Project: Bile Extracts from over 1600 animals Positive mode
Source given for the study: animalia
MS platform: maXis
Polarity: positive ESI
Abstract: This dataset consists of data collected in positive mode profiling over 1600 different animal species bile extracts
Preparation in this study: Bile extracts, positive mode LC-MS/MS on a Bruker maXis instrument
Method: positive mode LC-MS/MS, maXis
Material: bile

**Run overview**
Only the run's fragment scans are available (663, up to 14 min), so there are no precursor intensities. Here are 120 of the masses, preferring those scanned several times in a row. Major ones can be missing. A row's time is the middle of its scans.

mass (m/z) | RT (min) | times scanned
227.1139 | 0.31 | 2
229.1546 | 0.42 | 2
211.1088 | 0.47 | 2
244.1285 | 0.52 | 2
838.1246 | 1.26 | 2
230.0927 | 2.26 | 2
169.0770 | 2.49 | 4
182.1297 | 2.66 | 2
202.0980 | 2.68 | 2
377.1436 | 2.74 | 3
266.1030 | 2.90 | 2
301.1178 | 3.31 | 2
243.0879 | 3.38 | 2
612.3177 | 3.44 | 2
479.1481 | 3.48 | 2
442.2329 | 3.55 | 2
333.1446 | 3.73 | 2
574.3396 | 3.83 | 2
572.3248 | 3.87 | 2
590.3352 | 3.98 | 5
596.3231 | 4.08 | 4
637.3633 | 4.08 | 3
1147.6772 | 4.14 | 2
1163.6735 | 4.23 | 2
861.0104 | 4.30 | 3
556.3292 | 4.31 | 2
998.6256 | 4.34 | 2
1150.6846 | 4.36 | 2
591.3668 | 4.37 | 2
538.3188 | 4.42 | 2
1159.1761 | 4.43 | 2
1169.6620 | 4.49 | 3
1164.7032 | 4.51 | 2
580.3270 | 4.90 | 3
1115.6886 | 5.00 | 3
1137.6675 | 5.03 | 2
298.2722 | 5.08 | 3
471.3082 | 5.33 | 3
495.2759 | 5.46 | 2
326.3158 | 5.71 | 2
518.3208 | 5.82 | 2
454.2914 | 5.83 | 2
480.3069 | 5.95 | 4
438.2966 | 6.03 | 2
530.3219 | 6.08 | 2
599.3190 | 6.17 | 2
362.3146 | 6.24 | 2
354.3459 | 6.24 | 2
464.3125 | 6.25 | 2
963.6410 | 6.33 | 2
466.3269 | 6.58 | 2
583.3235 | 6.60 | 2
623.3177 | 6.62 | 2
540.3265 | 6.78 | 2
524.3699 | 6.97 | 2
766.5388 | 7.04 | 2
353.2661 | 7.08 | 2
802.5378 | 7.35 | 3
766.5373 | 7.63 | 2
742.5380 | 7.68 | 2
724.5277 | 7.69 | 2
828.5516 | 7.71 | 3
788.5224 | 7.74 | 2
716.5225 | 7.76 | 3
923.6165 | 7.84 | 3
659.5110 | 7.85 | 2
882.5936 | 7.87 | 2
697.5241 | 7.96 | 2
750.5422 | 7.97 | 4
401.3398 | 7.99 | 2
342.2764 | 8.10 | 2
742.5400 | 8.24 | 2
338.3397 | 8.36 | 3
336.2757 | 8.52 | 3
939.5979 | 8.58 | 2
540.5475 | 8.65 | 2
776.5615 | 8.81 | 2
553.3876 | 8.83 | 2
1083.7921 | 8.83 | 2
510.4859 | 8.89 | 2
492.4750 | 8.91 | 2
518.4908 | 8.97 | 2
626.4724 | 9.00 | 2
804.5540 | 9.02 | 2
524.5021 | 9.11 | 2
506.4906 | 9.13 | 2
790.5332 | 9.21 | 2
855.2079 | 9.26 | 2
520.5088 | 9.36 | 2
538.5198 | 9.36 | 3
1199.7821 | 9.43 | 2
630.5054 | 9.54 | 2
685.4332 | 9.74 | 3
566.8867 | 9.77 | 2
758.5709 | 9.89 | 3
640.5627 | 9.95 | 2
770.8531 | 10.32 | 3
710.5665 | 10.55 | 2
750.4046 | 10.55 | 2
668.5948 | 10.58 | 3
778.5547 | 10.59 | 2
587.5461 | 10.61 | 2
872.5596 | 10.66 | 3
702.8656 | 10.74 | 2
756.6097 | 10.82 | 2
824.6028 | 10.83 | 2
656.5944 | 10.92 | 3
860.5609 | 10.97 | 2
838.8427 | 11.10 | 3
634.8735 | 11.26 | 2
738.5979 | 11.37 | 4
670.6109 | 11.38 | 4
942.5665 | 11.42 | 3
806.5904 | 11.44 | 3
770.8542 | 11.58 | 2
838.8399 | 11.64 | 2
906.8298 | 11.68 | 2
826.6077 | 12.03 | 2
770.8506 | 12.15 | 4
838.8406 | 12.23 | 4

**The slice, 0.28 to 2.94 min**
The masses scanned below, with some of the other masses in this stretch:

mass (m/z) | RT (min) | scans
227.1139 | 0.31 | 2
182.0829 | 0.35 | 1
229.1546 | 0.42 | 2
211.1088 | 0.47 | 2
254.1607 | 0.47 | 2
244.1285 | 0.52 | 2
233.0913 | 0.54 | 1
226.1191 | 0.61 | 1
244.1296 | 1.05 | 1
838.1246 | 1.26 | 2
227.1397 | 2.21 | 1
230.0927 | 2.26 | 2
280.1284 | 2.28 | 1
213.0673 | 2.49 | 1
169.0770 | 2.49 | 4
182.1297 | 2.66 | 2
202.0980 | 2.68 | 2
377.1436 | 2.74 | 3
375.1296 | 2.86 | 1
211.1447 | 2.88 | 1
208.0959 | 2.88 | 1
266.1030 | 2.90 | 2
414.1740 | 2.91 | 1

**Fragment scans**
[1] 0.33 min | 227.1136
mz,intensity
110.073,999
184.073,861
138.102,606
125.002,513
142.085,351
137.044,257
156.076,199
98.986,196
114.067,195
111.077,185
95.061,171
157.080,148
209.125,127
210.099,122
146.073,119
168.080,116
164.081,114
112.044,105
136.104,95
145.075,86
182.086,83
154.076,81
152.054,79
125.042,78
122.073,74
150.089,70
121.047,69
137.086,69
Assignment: Small ions: 95.061 C5H7N2+. Tentative formulas, best first: C9H15N4O3+ 0.26. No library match.

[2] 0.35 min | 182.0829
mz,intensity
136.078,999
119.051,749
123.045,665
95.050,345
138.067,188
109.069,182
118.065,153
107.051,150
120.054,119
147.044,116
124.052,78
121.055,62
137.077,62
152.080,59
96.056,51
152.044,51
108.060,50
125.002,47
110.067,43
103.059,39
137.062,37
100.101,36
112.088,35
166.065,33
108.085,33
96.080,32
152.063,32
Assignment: Losses from the precursor: CH2O2 to 136.078, C2H5NO2 to 107.051. Small ions: 118.065 C8H8N+. No formula scored well. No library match.

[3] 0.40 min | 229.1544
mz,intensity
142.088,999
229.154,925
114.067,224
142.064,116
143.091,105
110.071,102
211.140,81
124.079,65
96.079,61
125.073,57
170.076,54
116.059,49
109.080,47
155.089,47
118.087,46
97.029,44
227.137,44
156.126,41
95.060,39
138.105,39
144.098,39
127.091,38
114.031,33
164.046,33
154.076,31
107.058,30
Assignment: Likely Tmap, CC(C(=O)N1CCCC1C(=O)[O-])[N+](C)(C)C (C11H21N2O3, [M]+). This scan alone may not settle the call. Estimated probability 0.73.
Assigned peaks: 97.029 C5H5O2+ (C6H16N2O lost); 118.087 C5H12NO2+ (C6H9NO lost); 142.088 C7H12NO2+ (C4H9NO lost); 229.154 C11H21N2O3+ (precursor)
Chance of each structure for C11H20N2O3 [M]+: Tmap, CC(C(=O)N1CCCC1C(=O)[O-])[N+](C)(C)C: 73%; none of these: 27%

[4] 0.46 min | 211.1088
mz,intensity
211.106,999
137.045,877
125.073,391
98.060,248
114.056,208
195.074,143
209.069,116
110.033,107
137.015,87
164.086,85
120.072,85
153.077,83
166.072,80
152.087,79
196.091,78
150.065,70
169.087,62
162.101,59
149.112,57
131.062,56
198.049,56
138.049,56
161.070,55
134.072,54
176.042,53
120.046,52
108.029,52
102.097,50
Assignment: Small ions: 125.073 C6H9N2O+, 114.056 C5H8NO2+. No formula scored well. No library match.

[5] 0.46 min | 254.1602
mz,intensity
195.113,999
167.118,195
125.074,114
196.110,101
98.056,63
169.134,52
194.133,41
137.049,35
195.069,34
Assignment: [M+H]+ of C11H19N5O2; a weak lead is Verpacamide A, NC(N)=NCCCC1NC(=O)C2CCCN2C1=O or something close to it. This scan alone may not settle the call. Estimated probability 0.57.
Assigned peaks: 167.118 C9H15N2O+ (C2H5N3O lost); 169.134 C9H17N2O+ (C2H3N3O lost); 195.113 C10H15N2O2+ (CH5N3 lost)

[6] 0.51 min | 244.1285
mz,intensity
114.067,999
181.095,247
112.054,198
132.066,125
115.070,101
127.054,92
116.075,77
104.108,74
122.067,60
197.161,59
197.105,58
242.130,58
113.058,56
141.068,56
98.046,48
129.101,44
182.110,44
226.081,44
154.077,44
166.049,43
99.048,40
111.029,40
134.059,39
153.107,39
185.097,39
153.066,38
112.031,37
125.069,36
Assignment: Small ions: 132.066 C5H10NO3+, 104.108 C5H14NO+. Tentative formulas, best first: C10H18N3O4+ 0.12. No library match.

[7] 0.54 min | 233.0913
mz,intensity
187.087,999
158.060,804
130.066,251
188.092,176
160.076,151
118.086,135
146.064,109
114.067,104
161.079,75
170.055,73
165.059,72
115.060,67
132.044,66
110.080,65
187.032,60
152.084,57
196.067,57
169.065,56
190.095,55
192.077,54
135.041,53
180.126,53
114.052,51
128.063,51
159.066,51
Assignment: The ion is C12H13N2O3+. Estimated probability 0.91.
Assigned peaks: 130.066 C9H8N+ (C3H5NO3 lost); 132.044 C8H6NO+ (C4H7NO2 lost); 158.060 C10H8NO+ (C2H5NO2 lost); 160.076 C10H10NO+ (C2H3NO2 lost); 187.087 C11H11N2O+ (CH2O2 lost)

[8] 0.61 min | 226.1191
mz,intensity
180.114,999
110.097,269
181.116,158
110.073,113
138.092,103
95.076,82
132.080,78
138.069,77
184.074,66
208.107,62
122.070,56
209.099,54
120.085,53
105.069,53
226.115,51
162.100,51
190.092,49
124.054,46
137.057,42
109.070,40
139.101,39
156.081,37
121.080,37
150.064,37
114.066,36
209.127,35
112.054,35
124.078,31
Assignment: Losses from the precursor: CH2O2 to 180.114. Tentative formulas, best first: C10H16N3O3+ 0.59; C8H21NO4P+ 0.40. Top candidate: [M+H]+ of C10H15N3O3. If C10H16N3O3+: fragments: 208.107 C10H14N3O2+, 180.114 C9H14N3O+, 138.092 C8H12NO+, 132.080 C9H10N+, 122.070 C6H8N3+, 110.097 C7H12N+, 105.069 C8H9+. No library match.

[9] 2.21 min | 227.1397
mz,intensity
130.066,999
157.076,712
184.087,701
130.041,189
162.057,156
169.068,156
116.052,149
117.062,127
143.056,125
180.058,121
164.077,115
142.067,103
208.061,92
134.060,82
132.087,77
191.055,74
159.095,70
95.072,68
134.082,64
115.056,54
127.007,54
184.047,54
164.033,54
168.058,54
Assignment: No formula scored well. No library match.

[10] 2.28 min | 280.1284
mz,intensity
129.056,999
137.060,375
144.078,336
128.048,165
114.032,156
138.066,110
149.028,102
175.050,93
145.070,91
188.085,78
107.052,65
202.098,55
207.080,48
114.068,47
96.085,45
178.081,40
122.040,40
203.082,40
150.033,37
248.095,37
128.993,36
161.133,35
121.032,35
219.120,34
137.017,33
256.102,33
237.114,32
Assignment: Tentative formulas, best first: C13H18N3O4+ 0.59. Top candidate: [M+H]+ of C13H17N3O4. If C13H18N3O4+: fragments: 202.098 C11H12N3O+, 175.050 C9H7N2O2+, 144.078 C5H10N3O2+, 138.066 C6H8N3O+, 137.060 C8H9O2+, 129.056 C6H9O3+. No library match.

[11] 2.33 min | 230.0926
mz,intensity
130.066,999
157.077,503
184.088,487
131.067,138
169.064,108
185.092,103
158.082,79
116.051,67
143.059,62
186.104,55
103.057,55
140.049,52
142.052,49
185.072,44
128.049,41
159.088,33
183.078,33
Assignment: Best ion formula, uncertain: C12H12N3O2+. This ion alone may not settle the call. Estimated probability 0.66.
Assigned peaks: 116.051 C8H6N+ (C4H6N2O2 lost); 128.049 C9H6N+ (C3H6N2O2 lost); 130.066 C9H8N+ (C3H4N2O2 lost); 140.049 C10H6N+ (C2H6N2O2 lost); 157.077 C10H9N2+ (C2H3NO2 lost); 184.088 C11H10N3+ (CH2O2 lost); 185.072 C11H9N2O+ (CH3NO lost); 186.104 C11H12N3+ (CO2 lost)

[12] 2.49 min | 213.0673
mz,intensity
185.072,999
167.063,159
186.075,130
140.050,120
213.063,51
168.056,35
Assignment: Losses from the precursor: CH2O2 to 167.063. Tentative formulas, best first: C11H14ClO2+ 0.32. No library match.

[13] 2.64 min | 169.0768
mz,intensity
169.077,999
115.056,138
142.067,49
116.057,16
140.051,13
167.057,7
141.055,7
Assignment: Tentatively Norharman, c1ccc2c(c1)[nH]c1cnccc12 (C11H8N2, [M+H]+). This scan alone may not settle the call. Estimated probability 0.52.
Assigned peaks: 115.056 C9H7+ (C2H2N2 lost); 140.051 C10H6N+ (CH3N lost); 169.077 C11H9N2+ (precursor)
Chance of each structure for C11H8N2 [M+H]+: Norharman, c1ccc2c(c1)[nH]c1cnccc12: 52%; 5-Carboline, c1ccc2c(c1)[nH]c1ccncc12: 4%; none of these: 44%

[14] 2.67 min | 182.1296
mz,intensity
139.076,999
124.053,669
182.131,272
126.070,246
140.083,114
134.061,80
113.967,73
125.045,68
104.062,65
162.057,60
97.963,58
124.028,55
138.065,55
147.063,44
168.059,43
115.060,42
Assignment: Losses from the precursor: C3H6 to 140.083. Tentative formulas, best first: C7H21NO2P+ 0.26. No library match.

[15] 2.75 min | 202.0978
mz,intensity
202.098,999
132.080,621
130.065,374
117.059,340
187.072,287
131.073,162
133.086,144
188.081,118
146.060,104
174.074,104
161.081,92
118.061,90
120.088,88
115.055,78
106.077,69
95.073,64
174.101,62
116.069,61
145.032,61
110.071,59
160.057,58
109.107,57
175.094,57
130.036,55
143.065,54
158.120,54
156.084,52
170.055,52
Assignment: The ion is C11H12N3O+. This scan alone may not settle the call. Estimated probability 0.91.
Assigned peaks: 110.071 C5H8N3+ (C6H4O lost); 115.055 C9H7+ (C2H5N3O lost); 130.065 C9H8N+ (C2H4N2O lost); 132.080 C9H10N+ (C2H2N2O lost); 146.060 C9H8NO+ (C2H4N2 lost); 188.081 C10H10N3O+ (CH2 lost); 202.098 C11H12N3O+ (precursor)

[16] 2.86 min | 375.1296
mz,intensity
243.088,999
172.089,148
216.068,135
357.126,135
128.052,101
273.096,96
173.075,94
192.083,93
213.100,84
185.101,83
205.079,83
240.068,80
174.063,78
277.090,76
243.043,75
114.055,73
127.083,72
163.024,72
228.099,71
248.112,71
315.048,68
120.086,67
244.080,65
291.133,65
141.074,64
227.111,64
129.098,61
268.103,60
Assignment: Ion C17H19N4O6+, likely [M+H]+ of C17H18N4O6; structure open. This scan alone may not settle the call. Estimated probability 0.91.
Assigned peaks: 114.055 C5H8NO2+; 228.099 C9H14N3O4+ (C8H5NO2 lost); 243.088 C12H11N4O2+ (C5H8O4 lost); 291.133 C15H19N2O4+ (C2N2O2 lost)
Chance of each structure for C17H18N4O6 [M+H]+: Cc1cc2nc3c(=O)[nH]c(=O)nc-3n(CC(O)C(O)C(=O)CO)c2cc1C: 24%; Cc1cc2nc3c(=O)[nH]c(=O)nc-3n(CC3OC(O)C(O)C3O)c2cc1C: 6%; none of these: 70%

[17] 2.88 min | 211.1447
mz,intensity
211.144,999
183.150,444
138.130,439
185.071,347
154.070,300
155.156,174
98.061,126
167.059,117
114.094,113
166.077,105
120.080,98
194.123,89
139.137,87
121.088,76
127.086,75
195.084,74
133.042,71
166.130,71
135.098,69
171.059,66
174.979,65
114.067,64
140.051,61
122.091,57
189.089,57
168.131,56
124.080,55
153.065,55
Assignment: [M+H]+ of C11H18N2O2; a weak lead is Cyclo(proline-leucine), CC(C)CC1NC(=O)C2CCCN2C1=O or something close to it.

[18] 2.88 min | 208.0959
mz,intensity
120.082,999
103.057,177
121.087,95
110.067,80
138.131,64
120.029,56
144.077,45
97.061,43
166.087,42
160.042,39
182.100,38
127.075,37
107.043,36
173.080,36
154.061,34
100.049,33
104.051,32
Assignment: Likely N-acetylphenylalanine, CC(=O)NC(Cc1ccccc1)C(=O)O (C11H13NO3, [M+H]+). This scan alone may not settle the call. Estimated probability 0.77.
Assigned peaks: 120.082 C8H10N+ phenylalanine immonium; 166.087 C9H12NO2+ (C2H2O lost)
Chance of each structure for C11H13NO3 [M+H]+: N-acetylphenylalanine, CC(=O)NC(Cc1ccccc1)C(=O)O: 77%; none of these: 23%

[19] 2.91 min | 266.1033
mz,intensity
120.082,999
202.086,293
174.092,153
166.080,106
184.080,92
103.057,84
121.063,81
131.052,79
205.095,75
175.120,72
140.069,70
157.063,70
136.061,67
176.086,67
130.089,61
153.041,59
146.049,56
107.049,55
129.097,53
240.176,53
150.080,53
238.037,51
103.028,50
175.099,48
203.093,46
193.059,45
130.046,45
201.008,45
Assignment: Best ion formula, uncertain: C13H16NO5+. Estimated probability 0.61.
Assigned peaks: 107.049 C7H7O+ (C6H9NO4 lost); 120.082 C8H10N+ (C5H6O5 lost); 136.061 C4H10NO4+ (C9H6O lost); 174.092 C11H12NO+ (C2H4O4 lost); 202.086 C12H12NO2+ (CH2O2 + H2O lost)
Chance of each structure for C13H15NO5 [M+H]+: N-succinyl-phenylalanine, O=C(O)CCC(=O)NC(Cc1ccccc1)C(=O)O: 40%; none of these: 60%

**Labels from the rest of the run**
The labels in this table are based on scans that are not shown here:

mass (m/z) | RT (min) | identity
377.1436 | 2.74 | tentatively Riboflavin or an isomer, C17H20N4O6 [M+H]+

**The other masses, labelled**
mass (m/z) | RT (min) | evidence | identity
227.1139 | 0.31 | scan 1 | unknown
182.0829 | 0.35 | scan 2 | unknown
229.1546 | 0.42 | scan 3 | likely Tmap, C11H21N2O3 [M]+
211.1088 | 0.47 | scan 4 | unknown
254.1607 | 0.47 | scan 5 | tentatively Verpacamide A or an isomer, C11H19N5O2 [M+H]+
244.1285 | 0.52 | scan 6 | unknown
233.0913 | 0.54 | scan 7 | C12H13N2O3+
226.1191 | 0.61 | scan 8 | unknown
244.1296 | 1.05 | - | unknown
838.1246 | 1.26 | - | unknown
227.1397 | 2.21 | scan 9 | unknown
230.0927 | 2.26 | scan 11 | tentatively C12H12N3O2+
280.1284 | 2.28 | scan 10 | unknown
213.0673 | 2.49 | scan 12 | unknown
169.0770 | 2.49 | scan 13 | tentatively Norharman, C11H8N2 [M+H]+
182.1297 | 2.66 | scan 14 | unknown
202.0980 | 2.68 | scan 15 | probably C11H12N3O+
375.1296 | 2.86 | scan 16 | probably C17H18N4O6 [M+H]+
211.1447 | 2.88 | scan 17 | tentatively Cyclo(proline-leucine) or an isomer, C11H18N2O2 [M+H]+
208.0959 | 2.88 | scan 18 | likely N-acetylphenylalanine, C11H13NO3 [M+H]+
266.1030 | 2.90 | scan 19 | tentatively C13H16NO5+
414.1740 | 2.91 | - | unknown